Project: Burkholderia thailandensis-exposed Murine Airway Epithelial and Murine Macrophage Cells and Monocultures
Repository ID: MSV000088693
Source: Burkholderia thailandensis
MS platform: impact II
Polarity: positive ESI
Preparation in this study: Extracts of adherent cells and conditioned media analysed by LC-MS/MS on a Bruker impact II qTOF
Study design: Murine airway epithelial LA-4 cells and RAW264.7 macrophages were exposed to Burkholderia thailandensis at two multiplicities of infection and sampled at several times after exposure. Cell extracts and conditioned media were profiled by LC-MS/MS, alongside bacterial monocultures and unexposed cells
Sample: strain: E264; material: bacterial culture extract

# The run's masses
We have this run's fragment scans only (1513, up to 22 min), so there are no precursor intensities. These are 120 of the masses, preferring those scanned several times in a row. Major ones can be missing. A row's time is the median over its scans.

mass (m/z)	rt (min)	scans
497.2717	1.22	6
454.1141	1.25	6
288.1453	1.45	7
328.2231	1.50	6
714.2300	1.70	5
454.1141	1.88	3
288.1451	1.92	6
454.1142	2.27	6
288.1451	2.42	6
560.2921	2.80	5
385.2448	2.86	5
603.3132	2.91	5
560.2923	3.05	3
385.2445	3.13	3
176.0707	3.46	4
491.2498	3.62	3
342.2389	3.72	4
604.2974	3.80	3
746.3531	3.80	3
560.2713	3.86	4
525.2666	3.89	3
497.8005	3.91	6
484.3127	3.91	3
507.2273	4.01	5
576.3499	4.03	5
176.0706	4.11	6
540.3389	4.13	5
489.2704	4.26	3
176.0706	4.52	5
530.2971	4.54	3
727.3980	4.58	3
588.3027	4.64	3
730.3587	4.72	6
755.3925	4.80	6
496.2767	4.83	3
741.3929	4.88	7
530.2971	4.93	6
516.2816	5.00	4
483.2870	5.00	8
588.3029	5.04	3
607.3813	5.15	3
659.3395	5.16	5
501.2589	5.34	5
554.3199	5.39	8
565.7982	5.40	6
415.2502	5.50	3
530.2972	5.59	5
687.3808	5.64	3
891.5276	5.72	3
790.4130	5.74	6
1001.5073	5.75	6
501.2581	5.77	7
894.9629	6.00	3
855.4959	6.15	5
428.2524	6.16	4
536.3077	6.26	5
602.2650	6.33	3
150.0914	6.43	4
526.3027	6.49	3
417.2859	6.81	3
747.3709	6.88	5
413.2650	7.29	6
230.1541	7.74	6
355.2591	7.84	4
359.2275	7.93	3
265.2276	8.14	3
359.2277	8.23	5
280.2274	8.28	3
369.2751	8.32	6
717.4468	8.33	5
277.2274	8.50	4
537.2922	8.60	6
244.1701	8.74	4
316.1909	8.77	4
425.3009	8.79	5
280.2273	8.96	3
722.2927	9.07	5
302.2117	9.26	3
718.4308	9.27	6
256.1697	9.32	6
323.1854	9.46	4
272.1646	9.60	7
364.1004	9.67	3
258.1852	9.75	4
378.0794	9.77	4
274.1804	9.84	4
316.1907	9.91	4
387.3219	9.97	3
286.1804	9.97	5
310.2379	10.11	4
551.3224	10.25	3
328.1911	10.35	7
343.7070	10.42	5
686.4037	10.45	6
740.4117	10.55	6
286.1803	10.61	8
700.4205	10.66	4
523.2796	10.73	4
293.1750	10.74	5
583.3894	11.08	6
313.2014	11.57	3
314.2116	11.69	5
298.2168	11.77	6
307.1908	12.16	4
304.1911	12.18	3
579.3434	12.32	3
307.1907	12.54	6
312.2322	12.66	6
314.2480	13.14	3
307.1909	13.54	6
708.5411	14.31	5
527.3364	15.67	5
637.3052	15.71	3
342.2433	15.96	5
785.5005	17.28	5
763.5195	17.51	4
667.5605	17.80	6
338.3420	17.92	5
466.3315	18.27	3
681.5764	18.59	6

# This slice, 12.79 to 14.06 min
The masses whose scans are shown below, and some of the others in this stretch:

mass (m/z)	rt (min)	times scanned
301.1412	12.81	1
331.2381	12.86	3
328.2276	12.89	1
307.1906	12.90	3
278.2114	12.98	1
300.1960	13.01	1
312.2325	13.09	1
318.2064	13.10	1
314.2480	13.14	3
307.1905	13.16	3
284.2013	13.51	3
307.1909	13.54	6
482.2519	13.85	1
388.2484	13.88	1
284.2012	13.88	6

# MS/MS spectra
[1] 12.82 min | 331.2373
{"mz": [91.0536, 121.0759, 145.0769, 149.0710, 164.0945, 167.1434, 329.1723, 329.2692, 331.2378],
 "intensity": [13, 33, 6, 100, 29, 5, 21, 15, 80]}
Best ion formula, uncertain: C20H31N2O2+. Confidence 0.82.

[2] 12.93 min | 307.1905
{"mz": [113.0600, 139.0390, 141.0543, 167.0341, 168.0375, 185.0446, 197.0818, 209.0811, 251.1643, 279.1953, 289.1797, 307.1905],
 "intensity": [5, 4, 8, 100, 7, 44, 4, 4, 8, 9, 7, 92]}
Ion C18H27O4+, likely [M+H]+ of C18H26O4; structure open. Confidence 0.80.
Candidates for C18H26O4 [M+H]+, with the chance of each: 1-(2-hydroxy-5-propanoylfuran-3-yl)-2-methyldec-2-en-1-one, CCCCCCCC=C(C)C(=O)c1cc(C(=O)CC)oc1O: 0.20; Iso-malleicyprol, CCCCCCCC=C(C)C(=O)c1cc(C2(O)CC2)oc1O: 0.17; other: 0.63

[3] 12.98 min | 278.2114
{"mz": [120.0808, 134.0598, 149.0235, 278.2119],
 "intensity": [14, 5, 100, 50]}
Best ion formula, uncertain: C17H28NO2+. Some main peaks are unassigned, so the spectrum may be mixed.

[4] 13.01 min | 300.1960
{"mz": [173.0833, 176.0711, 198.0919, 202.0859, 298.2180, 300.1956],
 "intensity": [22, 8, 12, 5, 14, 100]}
Fragment formulas: 198.0919 C13H12NO+, 176.0711 C10H10NO2+. Ion C19H26NO2+, likely [M+H]+ of C19H25NO2; structure open. Confidence 0.88.
Candidates for C19H25NO2 [M+H]+, with the chance of each: 1-hydroxy-3-methyl-2-[(E)-non-2-enyl]quinolin-4-one, CCCCCCC=CCc1c(C)c(=O)c2ccccc2n1O: 0.35; 1-hydroxy-3-methyl-2-[(E)-non-1-enyl]quinolin-4-one, CCCCCCCC=Cc1c(C)c(=O)c2ccccc2n1O: 0.03; other: 0.62

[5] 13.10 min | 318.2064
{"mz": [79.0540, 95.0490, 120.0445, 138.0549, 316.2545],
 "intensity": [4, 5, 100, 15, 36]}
Peaks explained: 138.0549 C7H8NO2+, 120.0445 C7H6NO+, 95.0490 C6H7O+. Composition C19H28NO3+; not identified further. Confidence 0.99. Likely class: Benzene and substituted derivatives.

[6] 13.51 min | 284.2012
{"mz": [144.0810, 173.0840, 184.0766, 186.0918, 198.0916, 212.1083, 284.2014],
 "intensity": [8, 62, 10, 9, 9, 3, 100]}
Peaks explained: 198.0916 C13H12NO+, 186.0918 C12H12NO+, 184.0766 C12H10NO+. [M+H]+ of C19H25NO; best candidate, uncertain: 3-methyl-2-[(E)-non-2-enyl]-1H-quinolin-4-one, CCCCCCC=CCc1[nH]c2ccccc2c(=O)c1C. Confidence 0.61. Likely class: Quinolines and derivatives.
Candidates for C19H25NO [M+H]+, with the chance of each: 3-methyl-2-[(E)-non-2-enyl]-1H-quinolin-4-one, CCCCCCC=CCc1[nH]c2ccccc2c(=O)c1C: 0.61; 2-methyl-3-[(Z)-non-2-enyl]-1H-quinolin-4-one, CCCCCCC=CCc1c(C)[nH]c2ccccc2c1=O: 0.06; other: 0.33

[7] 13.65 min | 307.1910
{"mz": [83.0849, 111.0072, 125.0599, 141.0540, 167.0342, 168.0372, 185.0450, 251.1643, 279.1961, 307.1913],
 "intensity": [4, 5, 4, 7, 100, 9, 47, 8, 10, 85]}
Precursor loses CO to 279.1961. Fragments: 279.1961 C17H27O3+, 251.1643 C15H23O3+, 167.0342 C8H7O4+, 141.0540 C7H9O3+. Ion C18H27O4+, likely [M+H]+ of C18H26O4; structure open. Confidence 0.79.
Candidates for C18H26O4 [M+H]+, with the chance of each: 1-(2-hydroxy-5-propanoylfuran-3-yl)-2-methyldec-2-en-1-one, CCCCCCCC=C(C)C(=O)c1cc(C(=O)CC)oc1O: 0.19; Iso-malleicyprol, CCCCCCCC=C(C)C(=O)c1cc(C2(O)CC2)oc1O: 0.17; other: 0.64

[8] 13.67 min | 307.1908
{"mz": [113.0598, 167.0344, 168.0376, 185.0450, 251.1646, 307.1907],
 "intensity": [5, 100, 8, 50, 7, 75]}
Ion C18H27O4+, likely [M+H]+ of C18H26O4; structure open. Confidence 0.78.
Candidates for C18H26O4 [M+H]+, with the chance of each: 1-(2-hydroxy-5-propanoylfuran-3-yl)-2-methyldec-2-en-1-one, CCCCCCCC=C(C)C(=O)c1cc(C(=O)CC)oc1O: 0.19; Iso-malleicyprol, CCCCCCCC=C(C)C(=O)c1cc(C2(O)CC2)oc1O: 0.17; other: 0.64

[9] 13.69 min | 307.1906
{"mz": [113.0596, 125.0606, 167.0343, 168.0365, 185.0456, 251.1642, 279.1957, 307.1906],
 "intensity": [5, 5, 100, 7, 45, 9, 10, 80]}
Fragment formulas: 279.1957 C17H27O3+, 167.0343 C8H7O4+. Best ion formula, uncertain: C18H27O4+. Confidence 0.60.
Candidates for C18H26O4 [M+H]+, with the chance of each: Iso-malleicyprol, CCCCCCCC=C(C)C(=O)c1cc(C2(O)CC2)oc1O: 0.08; 1-(2-hydroxy-5-propanoylfuran-3-yl)-2-methyldec-2-en-1-one, CCCCCCCC=C(C)C(=O)c1cc(C(=O)CC)oc1O: 0.08; other: 0.84

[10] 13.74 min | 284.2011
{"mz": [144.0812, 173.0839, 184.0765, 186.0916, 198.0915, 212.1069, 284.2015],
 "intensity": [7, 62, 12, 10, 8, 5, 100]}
[M+H]+ of C19H25NO; best candidate, uncertain: 3-methyl-2-[(E)-non-2-enyl]-1H-quinolin-4-one, CCCCCCC=CCc1[nH]c2ccccc2c(=O)c1C. Confidence 0.60. Likely class: Quinolines and derivatives.
Candidates for C19H25NO [M+H]+, with the chance of each: 3-methyl-2-[(E)-non-2-enyl]-1H-quinolin-4-one, CCCCCCC=CCc1[nH]c2ccccc2c(=O)c1C: 0.60; 2-methyl-3-[(Z)-non-2-enyl]-1H-quinolin-4-one, CCCCCCC=CCc1c(C)[nH]c2ccccc2c1=O: 0.06; other: 0.34

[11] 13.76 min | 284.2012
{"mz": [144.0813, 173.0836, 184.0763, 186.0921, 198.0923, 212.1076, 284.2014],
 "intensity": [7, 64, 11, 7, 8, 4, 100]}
Peaks explained: 198.0923 C13H12NO+, 186.0921 C12H12NO+, 184.0763 C12H10NO+, 144.0813 C10H10N+. [M+H]+ of C19H25NO; best candidate, uncertain: 3-methyl-2-[(E)-non-2-enyl]-1H-quinolin-4-one, CCCCCCC=CCc1[nH]c2ccccc2c(=O)c1C. Confidence 0.60. Likely class: Quinolines and derivatives.
Candidates for C19H25NO [M+H]+, with the chance of each: 3-methyl-2-[(E)-non-2-enyl]-1H-quinolin-4-one, CCCCCCC=CCc1[nH]c2ccccc2c(=O)c1C: 0.60; 2-methyl-3-[(Z)-non-2-enyl]-1H-quinolin-4-one, CCCCCCC=CCc1c(C)[nH]c2ccccc2c1=O: 0.06; other: 0.34

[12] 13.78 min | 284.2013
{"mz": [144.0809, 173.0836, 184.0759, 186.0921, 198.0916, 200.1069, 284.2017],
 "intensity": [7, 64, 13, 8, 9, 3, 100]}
Fragment formulas: 198.0916 C13H12NO+, 184.0759 C12H10NO+. [M+H]+ of C19H25NO; best candidate, uncertain: 3-methyl-2-[(E)-non-2-enyl]-1H-quinolin-4-one, CCCCCCC=CCc1[nH]c2ccccc2c(=O)c1C. Confidence 0.61. Likely class: Quinolines and derivatives.
Candidates for C19H25NO [M+H]+, with the chance of each: 3-methyl-2-[(E)-non-2-enyl]-1H-quinolin-4-one, CCCCCCC=CCc1[nH]c2ccccc2c(=O)c1C: 0.61; 2-methyl-3-[(Z)-non-2-enyl]-1H-quinolin-4-one, CCCCCCC=CCc1c(C)[nH]c2ccccc2c1=O: 0.06; other: 0.33

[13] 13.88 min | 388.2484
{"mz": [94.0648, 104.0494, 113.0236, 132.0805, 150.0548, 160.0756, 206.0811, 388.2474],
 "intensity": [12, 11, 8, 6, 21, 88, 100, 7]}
C23H34NO4+ fits the precursor's mass; [M+H]+ of C23H33NO4. Structure not assigned.

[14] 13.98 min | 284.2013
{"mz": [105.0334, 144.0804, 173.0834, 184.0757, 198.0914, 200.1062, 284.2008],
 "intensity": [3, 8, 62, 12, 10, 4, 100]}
[M+H]+ of C19H25NO; a weak lead is 3-methyl-2-[(E)-non-2-enyl]-1H-quinolin-4-one, CCCCCCC=CCc1[nH]c2ccccc2c(=O)c1C or something close to it. Confidence 0.51. Likely class: Quinolines and derivatives.
Candidates for C19H25NO [M+H]+, with the chance of each: 3-methyl-2-[(E)-non-2-enyl]-1H-quinolin-4-one, CCCCCCC=CCc1[nH]c2ccccc2c(=O)c1C: 0.29; other: 0.71

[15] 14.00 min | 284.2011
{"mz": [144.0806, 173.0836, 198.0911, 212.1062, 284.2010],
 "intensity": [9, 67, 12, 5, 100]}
[M+H]+ of C19H25NO; a weak lead is 3-methyl-2-[(E)-non-2-enyl]-1H-quinolin-4-one, CCCCCCC=CCc1[nH]c2ccccc2c(=O)c1C or something close to it. Confidence 0.51. Likely class: Quinolines and derivatives.
Candidates for C19H25NO [M+H]+, with the chance of each: 3-methyl-2-[(E)-non-2-enyl]-1H-quinolin-4-one, CCCCCCC=CCc1[nH]c2ccccc2c(=O)c1C: 0.30; other: 0.70

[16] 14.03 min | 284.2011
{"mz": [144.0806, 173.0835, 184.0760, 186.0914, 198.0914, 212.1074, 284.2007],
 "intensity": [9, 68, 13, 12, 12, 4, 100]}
[M+H]+ of C19H25NO; best candidate, uncertain: 3-methyl-2-[(E)-non-2-enyl]-1H-quinolin-4-one, CCCCCCC=CCc1[nH]c2ccccc2c(=O)c1C. Confidence 0.60. Likely class: Quinolines and derivatives.
Candidates for C19H25NO [M+H]+, with the chance of each: 3-methyl-2-[(E)-non-2-enyl]-1H-quinolin-4-one, CCCCCCC=CCc1[nH]c2ccccc2c(=O)c1C: 0.60; 2-methyl-3-[(Z)-non-2-enyl]-1H-quinolin-4-one, CCCCCCC=CCc1c(C)[nH]c2ccccc2c1=O: 0.06; other: 0.34

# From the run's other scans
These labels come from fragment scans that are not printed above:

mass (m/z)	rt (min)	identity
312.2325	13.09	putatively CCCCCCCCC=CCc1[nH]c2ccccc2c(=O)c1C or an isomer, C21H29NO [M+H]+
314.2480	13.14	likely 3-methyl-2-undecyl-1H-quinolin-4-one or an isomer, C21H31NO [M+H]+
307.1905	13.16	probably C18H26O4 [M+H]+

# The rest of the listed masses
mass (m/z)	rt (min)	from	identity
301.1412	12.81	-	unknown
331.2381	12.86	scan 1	tentatively C20H31N2O2+
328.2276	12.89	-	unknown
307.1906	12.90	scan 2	probably C18H26O4 [M+H]+
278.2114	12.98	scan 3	tentatively C17H28NO2+ (the spectrum may be mixed)
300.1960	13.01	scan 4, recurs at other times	probably C19H25NO2 [M+H]+ (perhaps background, or a peak's tail)
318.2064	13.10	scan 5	C19H28NO3+
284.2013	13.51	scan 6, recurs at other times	tentatively 3-methyl-2-[(E)-non-2-enyl]-1H-quinolin-4-one, C19H25NO [M+H]+ (perhaps background, or a peak's tail)
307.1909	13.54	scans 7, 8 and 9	probably C18H26O4 [M+H]+
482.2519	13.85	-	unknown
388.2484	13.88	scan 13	probably C23H33NO4 [M+H]+
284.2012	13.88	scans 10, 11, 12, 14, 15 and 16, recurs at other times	tentatively 3-methyl-2-[(E)-non-2-enyl]-1H-quinolin-4-one, C19H25NO [M+H]+ (perhaps background, or a peak's tail)